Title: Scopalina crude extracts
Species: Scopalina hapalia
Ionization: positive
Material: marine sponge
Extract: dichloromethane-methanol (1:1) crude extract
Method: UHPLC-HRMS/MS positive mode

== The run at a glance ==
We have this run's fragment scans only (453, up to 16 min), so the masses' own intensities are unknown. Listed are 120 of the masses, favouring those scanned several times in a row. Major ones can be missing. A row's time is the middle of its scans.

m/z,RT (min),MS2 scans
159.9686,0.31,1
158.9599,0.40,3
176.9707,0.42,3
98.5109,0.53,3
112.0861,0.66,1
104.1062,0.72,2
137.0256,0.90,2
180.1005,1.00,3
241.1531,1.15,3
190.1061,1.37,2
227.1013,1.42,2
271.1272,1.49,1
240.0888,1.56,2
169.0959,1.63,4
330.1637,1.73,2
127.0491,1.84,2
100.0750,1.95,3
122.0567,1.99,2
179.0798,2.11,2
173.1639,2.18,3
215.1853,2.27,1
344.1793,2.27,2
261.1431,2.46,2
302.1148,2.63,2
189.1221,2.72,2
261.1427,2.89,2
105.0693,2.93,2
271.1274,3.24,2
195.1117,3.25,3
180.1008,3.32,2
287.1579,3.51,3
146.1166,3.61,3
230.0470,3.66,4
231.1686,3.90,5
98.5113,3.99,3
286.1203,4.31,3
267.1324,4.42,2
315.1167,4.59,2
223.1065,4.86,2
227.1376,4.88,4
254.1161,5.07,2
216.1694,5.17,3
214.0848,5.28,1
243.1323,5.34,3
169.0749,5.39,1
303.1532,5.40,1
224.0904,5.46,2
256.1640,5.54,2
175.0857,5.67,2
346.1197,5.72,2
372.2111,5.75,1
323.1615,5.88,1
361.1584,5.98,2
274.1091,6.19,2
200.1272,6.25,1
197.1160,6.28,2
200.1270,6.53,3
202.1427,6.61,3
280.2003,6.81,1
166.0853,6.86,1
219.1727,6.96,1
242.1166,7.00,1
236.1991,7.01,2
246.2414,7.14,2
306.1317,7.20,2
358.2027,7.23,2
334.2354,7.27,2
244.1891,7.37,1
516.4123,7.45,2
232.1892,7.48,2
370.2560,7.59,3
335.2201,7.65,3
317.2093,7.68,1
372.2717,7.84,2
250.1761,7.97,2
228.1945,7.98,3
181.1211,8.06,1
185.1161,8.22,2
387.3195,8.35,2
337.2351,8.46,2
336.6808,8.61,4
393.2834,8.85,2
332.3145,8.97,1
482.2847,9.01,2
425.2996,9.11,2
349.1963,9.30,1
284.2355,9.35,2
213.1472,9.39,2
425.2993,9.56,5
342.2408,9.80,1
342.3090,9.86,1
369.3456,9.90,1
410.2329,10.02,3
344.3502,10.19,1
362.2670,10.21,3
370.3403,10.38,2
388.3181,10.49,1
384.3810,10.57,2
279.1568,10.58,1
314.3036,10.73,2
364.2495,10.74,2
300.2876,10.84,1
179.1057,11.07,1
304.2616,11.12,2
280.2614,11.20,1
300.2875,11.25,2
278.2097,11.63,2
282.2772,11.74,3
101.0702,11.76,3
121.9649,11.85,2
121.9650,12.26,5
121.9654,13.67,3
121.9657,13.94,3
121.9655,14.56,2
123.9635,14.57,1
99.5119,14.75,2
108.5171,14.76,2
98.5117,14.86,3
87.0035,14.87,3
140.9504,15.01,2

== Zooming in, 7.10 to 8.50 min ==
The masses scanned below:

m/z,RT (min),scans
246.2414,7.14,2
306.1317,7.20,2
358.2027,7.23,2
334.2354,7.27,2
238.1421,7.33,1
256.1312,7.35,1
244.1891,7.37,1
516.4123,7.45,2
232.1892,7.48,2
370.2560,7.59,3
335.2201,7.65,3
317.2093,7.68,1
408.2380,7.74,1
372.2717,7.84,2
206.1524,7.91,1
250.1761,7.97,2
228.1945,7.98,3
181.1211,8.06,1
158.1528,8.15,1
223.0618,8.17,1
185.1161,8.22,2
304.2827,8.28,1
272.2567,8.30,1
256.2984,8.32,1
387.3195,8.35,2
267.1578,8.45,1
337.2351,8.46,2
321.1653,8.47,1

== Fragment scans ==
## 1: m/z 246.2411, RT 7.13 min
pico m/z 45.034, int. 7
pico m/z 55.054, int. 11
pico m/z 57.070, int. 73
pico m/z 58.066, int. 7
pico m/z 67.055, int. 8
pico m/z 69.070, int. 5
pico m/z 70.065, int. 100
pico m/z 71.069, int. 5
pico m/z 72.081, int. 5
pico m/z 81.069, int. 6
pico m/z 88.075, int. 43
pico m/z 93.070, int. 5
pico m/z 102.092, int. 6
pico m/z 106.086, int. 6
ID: Composition C14H32NO2+; not identified further.
Peak formulas, by exact mass: 93.070: C7H9+ | 81.069: C6H9+ | 69.070: C5H9+ | 67.055: C5H7+ | 57.070: C4H9+ loss of C10H23NO2 | 55.054: C4H7+ | 45.034: C2H5O+

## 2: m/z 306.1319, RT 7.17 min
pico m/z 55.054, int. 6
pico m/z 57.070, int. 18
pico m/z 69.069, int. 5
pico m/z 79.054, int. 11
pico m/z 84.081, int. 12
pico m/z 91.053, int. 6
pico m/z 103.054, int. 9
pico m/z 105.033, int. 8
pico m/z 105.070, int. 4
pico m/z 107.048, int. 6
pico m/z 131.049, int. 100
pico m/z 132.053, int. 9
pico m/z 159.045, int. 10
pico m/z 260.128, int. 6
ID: Ion C16H20NO5+, likely [M+H]+ of C16H19NO5; structure open.
Peak formulas, by exact mass: 260.128: C15H18NO3+ loss of CH2O2 | 159.045: C10H7O2+ loss of C6H13NO3 | 131.049: C9H7O+ loss of C7H13NO4 | 107.048: C7H7O+ loss of C9H13NO4 | 105.070: C8H9+ | 105.033: C7H5O+ | 103.054: C8H7+ | 84.081: C5H10N+ | 79.054: C6H7+ | 69.069: C5H9+ | 57.070: C4H9+ | 55.054: C4H7+

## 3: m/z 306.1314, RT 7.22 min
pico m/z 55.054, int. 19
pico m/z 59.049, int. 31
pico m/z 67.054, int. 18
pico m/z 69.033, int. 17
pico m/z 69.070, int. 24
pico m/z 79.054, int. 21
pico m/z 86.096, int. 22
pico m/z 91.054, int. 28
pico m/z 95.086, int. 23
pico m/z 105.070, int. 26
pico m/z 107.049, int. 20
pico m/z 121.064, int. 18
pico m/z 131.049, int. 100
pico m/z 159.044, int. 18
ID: Ion formula probably C16H20NO5+.
Peak formulas, by exact mass: 159.044: C10H7O2+ loss of C6H13NO3 | 131.049: C9H7O+ loss of C7H13NO4 | 121.064: C8H9O+ loss of C8H11NO4 | 107.049: C7H7O+ loss of C9H13NO4 | 105.070: C8H9+ | 95.086: C7H11+ | 91.054: C7H7+ | 86.096: C5H12N+ | 79.054: C6H7+ | 69.070: C5H9+ | 69.033: C4H5O+ | 67.054: C5H7+ | 59.049: C3H7O+ | 55.054: C4H7+

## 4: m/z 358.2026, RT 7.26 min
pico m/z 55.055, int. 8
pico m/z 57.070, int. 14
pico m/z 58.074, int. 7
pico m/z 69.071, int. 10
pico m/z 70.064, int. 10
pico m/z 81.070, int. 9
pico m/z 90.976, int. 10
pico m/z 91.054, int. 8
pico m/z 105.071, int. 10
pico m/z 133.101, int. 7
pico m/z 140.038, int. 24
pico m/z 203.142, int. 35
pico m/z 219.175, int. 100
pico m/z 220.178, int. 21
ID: Candidate ion formulas, none certain: C18H32NO4S+, score 0.59. If right, neutral C18H31NO4S, [M+H]+. If C18H32NO4S+: peaks explained: 219.175 C15H23O+, 203.142 C14H19O+, 140.038 C3H10NO3S+, 133.101 C10H13+, 105.071 C8H9+, 91.054 C7H7+, 81.070 C6H9+, 70.064 C4H8N+, 69.071 C5H9+, 57.070 C4H9+, 55.055 C4H7+.

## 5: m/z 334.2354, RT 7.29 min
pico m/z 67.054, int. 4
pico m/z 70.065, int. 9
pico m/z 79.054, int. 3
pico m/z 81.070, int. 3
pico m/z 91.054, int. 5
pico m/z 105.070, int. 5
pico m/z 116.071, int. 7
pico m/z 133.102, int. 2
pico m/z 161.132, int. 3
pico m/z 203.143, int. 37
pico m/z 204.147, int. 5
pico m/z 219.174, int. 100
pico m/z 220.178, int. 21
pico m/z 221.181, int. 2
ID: Composition C20H32NO3+; not identified further.
Peak formulas, by exact mass: 219.174: C15H23O+ loss of C5H9NO2 | 203.143: C14H19O+ loss of C6H13NO2 | 116.071: C5H10NO2+ | 105.070: C8H9+ | 91.054: C7H7+ | 70.065: C4H8N+

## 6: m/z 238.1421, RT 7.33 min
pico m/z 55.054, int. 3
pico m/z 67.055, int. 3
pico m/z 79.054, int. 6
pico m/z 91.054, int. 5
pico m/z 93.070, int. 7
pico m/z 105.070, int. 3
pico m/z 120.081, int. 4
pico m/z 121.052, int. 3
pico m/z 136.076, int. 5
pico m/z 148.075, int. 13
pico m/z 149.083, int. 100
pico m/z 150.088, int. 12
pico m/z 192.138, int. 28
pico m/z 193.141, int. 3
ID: Ion C13H20NO3+, likely [M+H]+ of C13H19NO3; structure open.
Peak formulas, by exact mass: 192.138: C12H18NO+ loss of CH2O2 | 149.083: C9H11NO+• | 148.075: C9H10NO+ loss of C4H10O2 | 136.076: C8H10NO+ loss of C5H10O2 | 93.070: C7H9+ loss of C6H11NO3 | 91.054: C7H7+ loss of C6H13NO3 | 79.054: C6H7+ loss of C7H13NO3

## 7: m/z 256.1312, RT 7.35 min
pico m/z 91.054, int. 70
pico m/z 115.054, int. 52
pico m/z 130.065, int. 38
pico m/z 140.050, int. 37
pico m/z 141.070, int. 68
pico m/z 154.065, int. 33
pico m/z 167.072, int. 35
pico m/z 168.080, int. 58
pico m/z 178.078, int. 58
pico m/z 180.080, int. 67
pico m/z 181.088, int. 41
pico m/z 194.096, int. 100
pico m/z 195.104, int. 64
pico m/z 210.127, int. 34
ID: Ion C16H18NO2+, likely [M+H]+ of C16H17NO2; structure open.
Peak formulas, by exact mass: 210.127: C15H16N+ loss of CH2O2 | 195.104: C14H13N+• | 194.096: C14H12N+ loss of C2H6O2 | 181.088: C13H11N+• | 180.080: C13H10N+ loss of C3H8O2 | 178.078: C14H10+• | 168.080: C12H10N+ loss of C4H8O2 | 167.072: C12H9N+• | 154.065: C11H8N+ loss of C5H10O2 | 141.070: C11H9+ loss of C5H9NO2 | 140.050: C10H6N+ loss of C6H12O2 | 130.065: C9H8N+ loss of C7H10O2 | 115.054: C9H7+ loss of C7H11NO2 | 91.054: C7H7+ loss of C9H11NO2

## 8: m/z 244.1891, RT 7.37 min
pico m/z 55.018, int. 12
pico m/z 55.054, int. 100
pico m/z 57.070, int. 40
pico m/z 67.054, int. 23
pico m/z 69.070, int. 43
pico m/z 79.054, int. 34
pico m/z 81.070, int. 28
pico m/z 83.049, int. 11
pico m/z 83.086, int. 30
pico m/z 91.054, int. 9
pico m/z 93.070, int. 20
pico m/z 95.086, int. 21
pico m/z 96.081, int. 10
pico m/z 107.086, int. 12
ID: Ion C13H26NO3+, likely [M+H]+ of C13H25NO3; structure open.
Peak formulas, by exact mass: 107.086: C8H11+ | 96.081: C6H10N+ loss of C7H16O3 | 95.086: C7H11+ loss of C6H15NO3 | 93.070: C7H9+ | 91.054: C7H7+ | 83.086: C6H11+ loss of C7H15NO3 | 83.049: C5H7O+ loss of C8H19NO2 | 81.070: C6H9+ loss of C7H17NO3 | 79.054: C6H7+ | 69.070: C5H9+ loss of C8H17NO3 | 67.054: C5H7+ loss of C8H19NO3 | 57.070: C4H9+ loss of C9H17NO3 | 55.054: C4H7+ loss of C9H19NO3 | 55.018: C3H3O+ loss of C10H23NO2
Possible structures for C13H25NO3 [M+H]+ (probability): 0.14 13-amino-13-oxotridecanoic acid, NC(=O)CCCCCCCCCCCC(=O)O (in silico) | 0.86 something else

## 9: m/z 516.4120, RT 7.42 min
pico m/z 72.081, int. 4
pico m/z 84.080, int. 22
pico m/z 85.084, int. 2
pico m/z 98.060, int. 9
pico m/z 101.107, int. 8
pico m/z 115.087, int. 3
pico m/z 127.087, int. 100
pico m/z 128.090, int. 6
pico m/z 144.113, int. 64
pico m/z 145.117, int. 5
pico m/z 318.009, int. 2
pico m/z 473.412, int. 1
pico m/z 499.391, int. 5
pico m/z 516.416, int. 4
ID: Ion formula probably C31H54N3O3+.
Peak formulas, by exact mass: 516.416: precursor | 499.391: C31H51N2O3+ loss of NH3 | 144.113: C6H14N3O+ | 127.087: C6H11N2O+ | 101.107: C5H13N2+ | 98.060: C5H8NO+ | 84.080: C5H10N+

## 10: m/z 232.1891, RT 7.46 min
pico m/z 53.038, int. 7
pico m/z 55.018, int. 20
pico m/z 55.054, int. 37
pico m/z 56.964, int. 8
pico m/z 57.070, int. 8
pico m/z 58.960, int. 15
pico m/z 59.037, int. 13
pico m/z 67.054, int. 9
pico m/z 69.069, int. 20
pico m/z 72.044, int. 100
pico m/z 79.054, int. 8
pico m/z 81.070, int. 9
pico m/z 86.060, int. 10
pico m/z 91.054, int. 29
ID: Ion C12H26NO3+, likely [M+H]+ of C12H25NO3; structure open.
Peak formulas, by exact mass: 91.054: C7H7+ | 86.060: C4H8NO+ loss of C8H18O2 | 81.070: C6H9+ | 79.054: C6H7+ | 72.044: C3H6NO+ loss of C9H20O2 | 69.069: C5H9+ loss of C7H17NO3 | 67.054: C5H7+ | 57.070: C4H9+ loss of C8H17NO3 | 55.054: C4H7+ loss of C8H19NO3 | 55.018: C3H3O+ | 53.038: C4H5+

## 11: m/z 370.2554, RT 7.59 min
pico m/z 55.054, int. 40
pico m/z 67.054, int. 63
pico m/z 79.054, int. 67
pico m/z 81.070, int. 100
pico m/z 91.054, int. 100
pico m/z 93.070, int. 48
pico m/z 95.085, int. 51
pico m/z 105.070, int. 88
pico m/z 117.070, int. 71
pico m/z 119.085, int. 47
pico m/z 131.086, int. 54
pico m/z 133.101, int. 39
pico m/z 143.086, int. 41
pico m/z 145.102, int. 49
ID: Composition C20H36NO5+; not identified further.
Peak formulas, by exact mass: 145.102: C11H13+ | 143.086: C11H11+ | 133.101: C10H13+ | 131.086: C10H11+ | 119.085: C9H11+ | 117.070: C9H9+ | 105.070: C8H9+ | 95.085: C7H11+ | 93.070: C7H9+ | 91.054: C7H7+ | 81.070: C6H9+ | 79.054: C6H7+ | 67.054: C5H7+ | 55.054: C4H7+

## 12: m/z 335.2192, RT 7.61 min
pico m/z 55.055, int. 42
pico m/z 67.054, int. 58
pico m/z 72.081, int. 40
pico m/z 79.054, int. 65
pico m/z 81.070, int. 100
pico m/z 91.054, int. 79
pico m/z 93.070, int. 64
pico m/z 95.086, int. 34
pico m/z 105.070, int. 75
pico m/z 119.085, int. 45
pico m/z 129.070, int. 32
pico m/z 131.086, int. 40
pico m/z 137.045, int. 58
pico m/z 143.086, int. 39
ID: By mass alone: 131.086 C10H11+, 129.070 C10H9+, 119.085 C9H11+, 105.070 C8H9+, 95.086 C7H11+, 93.070 C7H9+, 91.054 C7H7+, 81.070 C6H9+, 79.054 C6H7+, 72.081 C4H10N+, 67.054 C5H7+, 55.055 C4H7+. Commonly read as 91.054 (benzyl or tropylium), though other structures fit.

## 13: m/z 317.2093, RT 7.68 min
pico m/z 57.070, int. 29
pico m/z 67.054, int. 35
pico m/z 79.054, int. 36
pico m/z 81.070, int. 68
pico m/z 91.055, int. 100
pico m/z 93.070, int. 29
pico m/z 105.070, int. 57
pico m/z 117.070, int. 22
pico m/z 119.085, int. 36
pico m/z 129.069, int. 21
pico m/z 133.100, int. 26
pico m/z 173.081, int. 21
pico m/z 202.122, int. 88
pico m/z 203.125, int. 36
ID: Composition C20H29O3+; not identified further.
Peak formulas, by exact mass: 133.100: C10H13+ loss of C10H16O3 | 129.069: C10H9+ loss of C10H20O3 | 119.085: C9H11+ loss of C11H18O3 | 117.070: C9H9+ | 105.070: C8H9+ | 93.070: C7H9+ | 91.055: C7H7+ | 81.070: C6H9+ | 79.054: C6H7+ | 67.054: C5H7+ | 57.070: C4H9+

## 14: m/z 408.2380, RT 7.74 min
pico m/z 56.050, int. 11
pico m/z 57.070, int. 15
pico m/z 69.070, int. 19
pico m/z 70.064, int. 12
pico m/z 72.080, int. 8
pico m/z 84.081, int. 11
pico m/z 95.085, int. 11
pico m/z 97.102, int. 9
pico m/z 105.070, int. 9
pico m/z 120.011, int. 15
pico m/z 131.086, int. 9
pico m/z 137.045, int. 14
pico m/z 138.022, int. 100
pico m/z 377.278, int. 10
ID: Candidate ion formulas, none certain: C19H38NO6S+, score 0.56. If right, neutral C19H37NO6S, [M+H]+. If C19H38NO6S+: fragments: 138.022 C3H8NO3S+, 137.045 C4H9O5+, 131.086 C10H11+, 120.011 C3H6NO2S+, 105.070 C8H9+, 97.102 C7H13+, 95.085 C7H11+, 84.081 C5H10N+, 72.080 C4H10N+, 69.070 C5H9+, 57.070 C4H9+, 56.050 C3H6N+.

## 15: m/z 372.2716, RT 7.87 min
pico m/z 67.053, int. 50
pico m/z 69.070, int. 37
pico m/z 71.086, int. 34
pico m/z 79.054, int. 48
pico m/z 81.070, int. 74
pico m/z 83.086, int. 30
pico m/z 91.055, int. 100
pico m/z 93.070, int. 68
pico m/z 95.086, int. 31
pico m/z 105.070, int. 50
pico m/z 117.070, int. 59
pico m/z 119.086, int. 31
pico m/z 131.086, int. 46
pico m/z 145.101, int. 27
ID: Ion C20H38NO5+, likely [M+NH4]+ of C20H34O5; structure open. Likely class: Fatty Acyls.
Peak formulas, by exact mass: 145.101: C11H13+ | 131.086: C10H11+ | 119.086: C9H11+ | 117.070: C9H9+ | 105.070: C8H9+ | 95.086: C7H11+ | 93.070: C7H9+ | 91.055: C7H7+ | 83.086: C6H11+ | 81.070: C6H9+ | 79.054: C6H7+ | 71.086: C5H11+ | 69.070: C5H9+ | 67.053: C5H7+
Possible structures for C20H34O5 [M+NH4]+ (probability): 0.49 alprostadil, CCCCCC(O)C=CC1C(O)CC(=O)C1CCCCCCC(=O)O | 0.04 Prostaglandin H1, CCCCCC(O)C=CC1C2CC(OO2)C1CCCCCCC(=O)O | 0.04 CCCCCCCCC1C(=O)CC(O)C1C=CC(O)CCCC(=O)O | 0.43 something else

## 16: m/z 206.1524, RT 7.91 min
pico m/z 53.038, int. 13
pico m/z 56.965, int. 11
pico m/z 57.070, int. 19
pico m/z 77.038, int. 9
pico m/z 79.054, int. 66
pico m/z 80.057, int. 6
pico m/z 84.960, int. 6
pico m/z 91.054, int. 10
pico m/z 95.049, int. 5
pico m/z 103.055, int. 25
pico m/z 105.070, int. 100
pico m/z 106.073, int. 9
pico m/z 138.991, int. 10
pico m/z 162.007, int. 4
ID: Composition C13H20NO+; not identified further.
Peak formulas, by exact mass: 105.070: C8H9+ loss of C5H11NO | 103.055: C8H7+ loss of C5H13NO | 95.049: C6H7O+ loss of C7H13N | 91.054: C7H7+ loss of C6H13NO | 79.054: C6H7+ loss of C7H13NO | 77.038: C6H5+ loss of C7H15NO | 57.070: C4H9+ loss of C9H11NO | 53.038: C4H5+ loss of C9H15NO

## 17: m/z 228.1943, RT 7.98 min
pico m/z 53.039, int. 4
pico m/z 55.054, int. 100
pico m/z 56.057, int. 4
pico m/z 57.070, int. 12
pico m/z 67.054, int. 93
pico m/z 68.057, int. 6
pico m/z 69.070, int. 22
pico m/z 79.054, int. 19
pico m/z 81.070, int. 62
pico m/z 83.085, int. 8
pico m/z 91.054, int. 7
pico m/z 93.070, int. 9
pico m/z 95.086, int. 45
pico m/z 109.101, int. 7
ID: Composition C13H26NO2+; not identified further.
Peak formulas, by exact mass: 109.101: C8H13+ loss of C5H13NO2 | 95.086: C7H11+ loss of C6H15NO2 | 93.070: C7H9+ | 91.054: C7H7+ | 83.085: C6H11+ loss of C7H15NO2 | 81.070: C6H9+ loss of C7H17NO2 | 79.054: C6H7+ | 69.070: C5H9+ loss of C8H17NO2 | 67.054: C5H7+ loss of C8H19NO2 | 57.070: C4H9+ loss of C9H17NO2 | 55.054: C4H7+ loss of C9H19NO2 | 53.039: C4H5+ loss of C9H21NO2

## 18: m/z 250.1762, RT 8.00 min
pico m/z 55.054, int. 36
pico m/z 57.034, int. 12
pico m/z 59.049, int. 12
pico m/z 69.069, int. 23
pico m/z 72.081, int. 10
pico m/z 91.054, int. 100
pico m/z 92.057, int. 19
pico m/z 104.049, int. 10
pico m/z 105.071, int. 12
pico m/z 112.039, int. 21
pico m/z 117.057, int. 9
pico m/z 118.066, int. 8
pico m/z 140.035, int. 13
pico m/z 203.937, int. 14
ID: Composition C13H25NNaO2+; not identified further. This ion alone may not settle the call.
Peak formulas, by exact mass: 91.054: C7H7+ | 72.081: C4H10N+ loss of C9H15NaO2 | 69.069: C5H9+ loss of C8H16NNaO2 | 59.049: C3H7O+ loss of C10H18NNaO | 57.034: C3H5O+ loss of C10H20NNaO | 55.054: C4H7+ loss of C9H18NNaO2

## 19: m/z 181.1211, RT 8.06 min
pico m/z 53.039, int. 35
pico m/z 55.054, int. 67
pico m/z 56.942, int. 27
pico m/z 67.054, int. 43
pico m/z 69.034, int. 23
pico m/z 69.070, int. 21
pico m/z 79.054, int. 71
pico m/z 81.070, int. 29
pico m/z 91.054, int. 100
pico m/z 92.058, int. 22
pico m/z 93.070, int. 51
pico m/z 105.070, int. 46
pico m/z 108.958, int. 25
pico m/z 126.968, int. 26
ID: Ion C11H17O2+, likely [M+H]+ of C11H16O2; structure open.
Peak formulas, by exact mass: 105.070: C8H9+ loss of C3H8O2 | 93.070: C7H9+ loss of C4H8O2 | 91.054: C7H7+ loss of C4H10O2 | 81.070: C6H9+ loss of C5H8O2 | 79.054: C6H7+ loss of C5H10O2 | 69.070: C5H9+ loss of C6H8O2 | 69.034: C4H5O+ loss of C7H12O | 67.054: C5H7+ loss of C6H10O2 | 55.054: C4H7+ loss of C7H10O2 | 53.039: C4H5+ loss of C7H12O2
Possible structures for C11H16O2 [M+H]+ (probability): 0.25 Dihydroactinidiolide, CC1(C)CCCC2(C)OC(=O)C=C12 | 0.06 5-methyl-6-[(1E,3E)-penta-1,3-dienyl]oxan-2-one, CC=CC=CC1OC(=O)CCC1C | 0.05 C=C(C)C1CC(=O)C2(C)OC2(C)C1 | 0.03 6,6,8-trimethyl-2-oxabicyclo[3.3.1]non-7-en-3-one, CC1=CC(C)(C)C2CC(=O)OC1C2 | 0.61 something else

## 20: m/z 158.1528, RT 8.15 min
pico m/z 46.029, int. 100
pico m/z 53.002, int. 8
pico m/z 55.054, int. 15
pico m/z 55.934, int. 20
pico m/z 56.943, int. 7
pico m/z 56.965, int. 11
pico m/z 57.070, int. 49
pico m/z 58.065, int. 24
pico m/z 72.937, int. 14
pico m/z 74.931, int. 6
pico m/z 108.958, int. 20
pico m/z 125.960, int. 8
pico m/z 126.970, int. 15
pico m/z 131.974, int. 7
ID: Ion C9H20NO+, likely [M+H]+ of C9H19NO; structure open.
Peak formulas, by exact mass: 58.065: C3H8N+ loss of C6H12O | 57.070: C4H9+ loss of C5H11NO | 55.054: C4H7+ loss of C5H13NO | 46.029: CH4NO+ loss of C8H16

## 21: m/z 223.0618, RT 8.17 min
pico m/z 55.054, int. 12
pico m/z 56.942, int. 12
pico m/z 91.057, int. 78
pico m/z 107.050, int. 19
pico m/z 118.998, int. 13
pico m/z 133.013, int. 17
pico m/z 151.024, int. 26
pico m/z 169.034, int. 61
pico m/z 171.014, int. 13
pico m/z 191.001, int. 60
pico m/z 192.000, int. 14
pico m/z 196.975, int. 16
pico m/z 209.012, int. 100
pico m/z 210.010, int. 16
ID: By mass alone: 107.050 C7H7O+, 55.054 C4H7+.

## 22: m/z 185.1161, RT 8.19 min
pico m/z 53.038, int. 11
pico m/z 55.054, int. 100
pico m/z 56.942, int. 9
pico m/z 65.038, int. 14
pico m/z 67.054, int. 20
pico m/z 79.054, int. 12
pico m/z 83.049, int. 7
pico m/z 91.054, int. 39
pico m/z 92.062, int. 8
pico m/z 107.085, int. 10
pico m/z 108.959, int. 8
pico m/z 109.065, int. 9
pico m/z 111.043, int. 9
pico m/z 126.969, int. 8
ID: Ion C10H17O3+, likely [M+H]+ of C10H16O3; structure open.
Peak formulas, by exact mass: 111.043: C6H7O2+ loss of C4H10O | 109.065: C7H9O+ loss of C3H8O2 | 107.085: C8H11+ loss of C2H6O3 | 91.054: C7H7+ | 83.049: C5H7O+ loss of C5H10O2 | 79.054: C6H7+ loss of C4H10O3 | 67.054: C5H7+ loss of C5H10O3 | 65.038: C5H5+ loss of C5H12O3 | 55.054: C4H7+ loss of C6H10O3 | 53.038: C4H5+ loss of C6H12O3

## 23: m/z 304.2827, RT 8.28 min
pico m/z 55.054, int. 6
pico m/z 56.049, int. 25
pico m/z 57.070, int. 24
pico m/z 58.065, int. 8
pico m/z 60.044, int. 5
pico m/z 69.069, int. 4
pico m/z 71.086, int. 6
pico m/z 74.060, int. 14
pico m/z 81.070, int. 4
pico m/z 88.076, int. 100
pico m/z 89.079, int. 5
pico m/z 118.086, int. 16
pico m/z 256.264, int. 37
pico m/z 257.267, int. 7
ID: Tentatively N,N-bis(2-hydroxyethyl)tridecan-1-amine oxide, CCCCCCCCCCCCC[N+]([O-])(CCO)CCO or a related isomer (C17H37NO3, [M+H]+). Likely class: Organonitrogen compounds.
Peak formulas, by exact mass: 256.264: C16H34NO+ loss of CH4O2 | 118.086: C5H12NO2+ loss of C12H26O | 88.076: C4H10NO+ | 74.060: C3H8NO+ | 71.086: C5H11+ | 60.044: C2H6NO+ | 58.065: C3H8N+ | 57.070: C4H9+ | 56.049: C3H6N+ | 55.054: C4H7+

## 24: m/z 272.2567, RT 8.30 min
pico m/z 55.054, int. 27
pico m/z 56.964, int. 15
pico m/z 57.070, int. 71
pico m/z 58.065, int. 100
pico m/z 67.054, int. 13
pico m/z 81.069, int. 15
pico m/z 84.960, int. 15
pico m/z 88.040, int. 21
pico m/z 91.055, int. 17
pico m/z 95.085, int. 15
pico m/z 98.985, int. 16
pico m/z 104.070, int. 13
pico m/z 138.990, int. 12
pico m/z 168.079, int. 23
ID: Composition C16H34NO2+; not identified further.
Peak formulas, by exact mass: 104.070: C4H10NO2+ loss of C12H24 | 95.085: C7H11+ | 91.055: C7H7+ | 88.040: C3H6NO2+ loss of C13H28 | 81.069: C6H9+ | 67.054: C5H7+ | 58.065: C3H8N+ | 57.070: C4H9+ | 55.054: C4H7+

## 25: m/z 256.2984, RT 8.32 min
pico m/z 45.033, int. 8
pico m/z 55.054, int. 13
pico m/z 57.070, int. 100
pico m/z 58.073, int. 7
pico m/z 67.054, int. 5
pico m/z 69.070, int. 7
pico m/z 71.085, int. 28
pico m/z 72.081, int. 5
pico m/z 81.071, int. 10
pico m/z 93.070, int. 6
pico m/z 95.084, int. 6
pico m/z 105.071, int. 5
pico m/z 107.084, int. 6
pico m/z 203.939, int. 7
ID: Composition C17H38N+; not identified further. Likely class: Organonitrogen compounds.
Peak formulas, by exact mass: 72.081: C4H10N+ loss of C13H28 | 71.085: C5H11+ loss of C12H27N | 69.070: C5H9+ | 57.070: C4H9+ loss of C13H29N | 55.054: C4H7+

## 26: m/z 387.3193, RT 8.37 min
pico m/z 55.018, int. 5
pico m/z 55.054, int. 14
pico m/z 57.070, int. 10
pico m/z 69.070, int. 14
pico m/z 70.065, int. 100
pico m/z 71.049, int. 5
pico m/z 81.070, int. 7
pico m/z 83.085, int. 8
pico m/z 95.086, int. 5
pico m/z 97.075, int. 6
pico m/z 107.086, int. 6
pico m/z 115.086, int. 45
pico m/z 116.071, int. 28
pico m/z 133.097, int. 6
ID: Ion C21H43N2O4+, likely [M+H]+ of C21H42N2O4; structure open.
Peak formulas, by exact mass: 133.097: C5H13N2O2+ | 116.071: C5H10NO2+ | 115.086: C5H11N2O+ | 107.086: C8H11+ | 97.075: C5H9N2+ | 95.086: C7H11+ | 83.085: C6H11+ | 81.070: C6H9+ | 71.049: C4H7O+ | 70.065: C4H8N+ | 69.070: C5H9+ | 57.070: C4H9+ | 55.054: C4H7+ | 55.018: C3H3O+
Possible structures for C21H42N2O4 [M+H]+ (probability): 0.11 3-hydroxyhexadecanoyl ornithine, CCCCCCCCCCCCCC(O)CC(=O)NC(CCCN)C(=O)O | 0.89 something else

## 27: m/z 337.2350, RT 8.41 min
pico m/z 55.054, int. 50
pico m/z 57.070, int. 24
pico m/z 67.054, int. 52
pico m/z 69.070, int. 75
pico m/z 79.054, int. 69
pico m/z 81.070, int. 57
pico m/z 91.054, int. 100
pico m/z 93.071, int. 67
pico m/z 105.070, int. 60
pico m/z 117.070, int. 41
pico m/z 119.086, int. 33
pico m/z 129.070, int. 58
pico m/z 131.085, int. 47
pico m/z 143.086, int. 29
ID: Composition C20H33O4+; not identified further.
Peak formulas, by exact mass: 143.086: C11H11+ | 131.085: C10H11+ | 129.070: C10H9+ | 119.086: C9H11+ | 117.070: C9H9+ | 105.070: C8H9+ | 93.071: C7H9+ | 91.054: C7H7+ | 81.070: C6H9+ | 79.054: C6H7+ | 69.070: C5H9+ | 67.054: C5H7+ | 57.070: C4H9+ | 55.054: C4H7+

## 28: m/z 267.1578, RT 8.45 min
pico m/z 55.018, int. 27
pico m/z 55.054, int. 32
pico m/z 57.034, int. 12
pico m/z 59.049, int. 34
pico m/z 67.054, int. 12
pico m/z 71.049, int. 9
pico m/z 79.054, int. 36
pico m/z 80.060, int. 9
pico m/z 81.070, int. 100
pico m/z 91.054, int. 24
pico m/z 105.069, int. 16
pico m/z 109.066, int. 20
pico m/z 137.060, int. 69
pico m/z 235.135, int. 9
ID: Ion C15H23O4+, likely [M+H]+ of C15H22O4; structure open.
Peak formulas, by exact mass: 137.060: C8H9O2+ loss of C7H14O2 | 105.069: C8H9+ loss of C7H14O4 | 91.054: C7H7+ loss of C8H16O4 | 81.070: C6H9+ loss of C9H14O4 | 79.054: C6H7+ loss of C9H16O4 | 71.049: C4H7O+ loss of C11H16O3 | 67.054: C5H7+ | 59.049: C3H7O+ | 57.034: C3H5O+ | 55.054: C4H7+ | 55.018: C3H3O+

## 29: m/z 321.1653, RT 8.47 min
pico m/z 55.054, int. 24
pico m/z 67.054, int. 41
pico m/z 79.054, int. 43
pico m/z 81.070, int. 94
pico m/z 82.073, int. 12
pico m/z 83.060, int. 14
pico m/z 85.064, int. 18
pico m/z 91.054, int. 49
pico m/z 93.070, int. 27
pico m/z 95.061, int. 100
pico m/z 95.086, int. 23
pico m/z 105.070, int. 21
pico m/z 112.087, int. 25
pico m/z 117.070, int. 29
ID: Ion formula probably C16H26NaO5+.
Peak formulas, by exact mass: 117.070: C9H9+ | 105.070: C8H9+ | 95.086: C7H11+ | 93.070: C7H9+ | 91.054: C7H7+ | 85.064: C5H9O+ | 81.070: C6H9+ | 79.054: C6H7+ | 67.054: C5H7+ | 55.054: C4H7+

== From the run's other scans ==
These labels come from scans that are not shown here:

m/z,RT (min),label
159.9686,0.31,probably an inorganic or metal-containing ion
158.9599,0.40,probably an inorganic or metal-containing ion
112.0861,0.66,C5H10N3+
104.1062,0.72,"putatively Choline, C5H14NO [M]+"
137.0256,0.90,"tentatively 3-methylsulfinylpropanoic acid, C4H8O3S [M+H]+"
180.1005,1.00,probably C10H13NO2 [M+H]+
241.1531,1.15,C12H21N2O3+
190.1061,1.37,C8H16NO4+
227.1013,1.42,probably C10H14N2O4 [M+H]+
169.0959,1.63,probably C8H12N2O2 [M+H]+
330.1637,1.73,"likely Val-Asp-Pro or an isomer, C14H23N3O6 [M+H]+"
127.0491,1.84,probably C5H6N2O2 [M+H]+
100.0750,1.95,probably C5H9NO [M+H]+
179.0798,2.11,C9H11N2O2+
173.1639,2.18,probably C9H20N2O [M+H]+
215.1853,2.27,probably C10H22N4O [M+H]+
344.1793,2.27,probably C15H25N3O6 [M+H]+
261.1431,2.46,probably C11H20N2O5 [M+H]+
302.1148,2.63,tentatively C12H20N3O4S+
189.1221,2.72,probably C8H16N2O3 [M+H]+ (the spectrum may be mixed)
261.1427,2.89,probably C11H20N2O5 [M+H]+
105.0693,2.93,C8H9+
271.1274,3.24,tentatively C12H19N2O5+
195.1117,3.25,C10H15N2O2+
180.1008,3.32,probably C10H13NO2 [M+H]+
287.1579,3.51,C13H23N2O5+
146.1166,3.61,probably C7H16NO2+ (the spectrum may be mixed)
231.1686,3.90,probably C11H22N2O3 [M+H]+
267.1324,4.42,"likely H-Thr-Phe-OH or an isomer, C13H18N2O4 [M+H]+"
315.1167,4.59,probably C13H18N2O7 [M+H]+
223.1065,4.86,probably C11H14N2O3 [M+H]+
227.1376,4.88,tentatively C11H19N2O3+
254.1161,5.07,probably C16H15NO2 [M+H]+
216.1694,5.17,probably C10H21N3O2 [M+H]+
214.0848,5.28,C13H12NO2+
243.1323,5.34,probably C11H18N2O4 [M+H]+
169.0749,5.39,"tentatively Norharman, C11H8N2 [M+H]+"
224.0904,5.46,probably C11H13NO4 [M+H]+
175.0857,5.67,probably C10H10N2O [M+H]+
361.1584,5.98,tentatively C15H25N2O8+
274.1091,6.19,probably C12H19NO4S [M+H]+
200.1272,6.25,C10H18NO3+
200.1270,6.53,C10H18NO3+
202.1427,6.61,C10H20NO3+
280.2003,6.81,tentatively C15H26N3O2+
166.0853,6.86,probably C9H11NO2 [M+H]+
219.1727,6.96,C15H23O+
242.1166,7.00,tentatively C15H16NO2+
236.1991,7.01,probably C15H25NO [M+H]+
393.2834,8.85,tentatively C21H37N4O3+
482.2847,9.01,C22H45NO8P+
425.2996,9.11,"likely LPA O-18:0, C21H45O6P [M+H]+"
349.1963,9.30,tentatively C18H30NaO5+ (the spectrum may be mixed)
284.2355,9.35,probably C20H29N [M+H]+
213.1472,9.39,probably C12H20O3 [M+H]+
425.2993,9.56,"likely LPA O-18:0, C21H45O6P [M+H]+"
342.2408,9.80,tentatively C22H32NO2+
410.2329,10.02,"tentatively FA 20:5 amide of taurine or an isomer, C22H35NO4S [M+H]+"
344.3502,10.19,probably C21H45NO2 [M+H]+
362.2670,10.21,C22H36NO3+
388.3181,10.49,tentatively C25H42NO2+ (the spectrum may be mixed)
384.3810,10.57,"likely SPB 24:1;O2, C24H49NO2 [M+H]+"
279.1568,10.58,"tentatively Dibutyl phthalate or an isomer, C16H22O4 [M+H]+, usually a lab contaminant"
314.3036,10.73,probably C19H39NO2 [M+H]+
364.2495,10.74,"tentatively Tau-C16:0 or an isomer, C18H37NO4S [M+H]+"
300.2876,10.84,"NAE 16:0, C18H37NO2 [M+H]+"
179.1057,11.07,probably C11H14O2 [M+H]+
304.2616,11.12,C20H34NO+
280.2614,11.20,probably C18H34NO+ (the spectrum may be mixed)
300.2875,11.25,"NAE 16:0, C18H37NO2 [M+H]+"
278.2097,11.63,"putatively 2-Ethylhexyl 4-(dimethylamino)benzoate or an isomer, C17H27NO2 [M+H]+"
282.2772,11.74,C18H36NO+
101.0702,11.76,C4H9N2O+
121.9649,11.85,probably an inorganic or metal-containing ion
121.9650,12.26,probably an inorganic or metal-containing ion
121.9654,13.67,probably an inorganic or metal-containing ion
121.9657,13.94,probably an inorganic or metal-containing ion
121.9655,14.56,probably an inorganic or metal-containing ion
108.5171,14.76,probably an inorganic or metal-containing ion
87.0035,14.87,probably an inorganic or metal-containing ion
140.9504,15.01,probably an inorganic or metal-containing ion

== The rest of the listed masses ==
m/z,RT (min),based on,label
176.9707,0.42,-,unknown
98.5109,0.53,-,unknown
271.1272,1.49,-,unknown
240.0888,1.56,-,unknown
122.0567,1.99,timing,probably [M+Na]+ of the molecule that gives 100.0750 (C5H9NO)
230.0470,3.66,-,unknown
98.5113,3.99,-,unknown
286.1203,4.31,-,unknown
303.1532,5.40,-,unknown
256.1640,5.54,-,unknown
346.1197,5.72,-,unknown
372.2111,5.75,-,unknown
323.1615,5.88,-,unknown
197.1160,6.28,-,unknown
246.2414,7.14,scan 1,C14H32NO2+
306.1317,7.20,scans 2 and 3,probably C16H19NO5 [M+H]+
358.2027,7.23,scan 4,unknown
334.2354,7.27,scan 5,C20H32NO3+
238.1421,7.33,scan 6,probably C13H19NO3 [M+H]+
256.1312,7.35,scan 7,probably C16H17NO2 [M+H]+
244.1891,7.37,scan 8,probably C13H25NO3 [M+H]+
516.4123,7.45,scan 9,tentatively C31H54N3O3+
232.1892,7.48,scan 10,probably C12H25NO3 [M+H]+
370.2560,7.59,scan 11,C20H36NO5+
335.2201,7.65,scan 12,unknown
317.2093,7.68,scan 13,C20H29O3+
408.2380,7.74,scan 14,unknown
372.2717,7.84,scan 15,probably C20H34O5 [M+NH4]+
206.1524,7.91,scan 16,C13H20NO+
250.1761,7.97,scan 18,probably C13H25NNaO2+
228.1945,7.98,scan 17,C13H26NO2+
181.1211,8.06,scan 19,probably C11H16O2 [M+H]+
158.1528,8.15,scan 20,probably C9H19NO [M+H]+
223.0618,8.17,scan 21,unknown
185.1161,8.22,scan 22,probably C10H16O3 [M+H]+
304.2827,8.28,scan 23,"tentatively N,N-bis(2-hydroxyethyl)tridecan-1-amine oxide or an isomer, C17H37NO3 [M+H]+, usually a lab contaminant"
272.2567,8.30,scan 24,C16H34NO2+
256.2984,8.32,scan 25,C17H38N+
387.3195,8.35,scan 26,probably C21H42N2O4 [M+H]+
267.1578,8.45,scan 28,probably C15H22O4 [M+H]+
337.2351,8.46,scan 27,C20H33O4+
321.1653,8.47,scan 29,tentatively C16H26NaO5+
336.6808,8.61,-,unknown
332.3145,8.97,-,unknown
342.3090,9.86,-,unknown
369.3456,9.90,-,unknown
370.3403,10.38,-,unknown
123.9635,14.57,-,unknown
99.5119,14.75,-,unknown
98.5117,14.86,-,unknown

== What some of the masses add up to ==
- At 1.95 min, 2 masses probably come from one molecule, C5H9NO: 100.0750 [M+H]+ and 122.0567 [M+Na]+.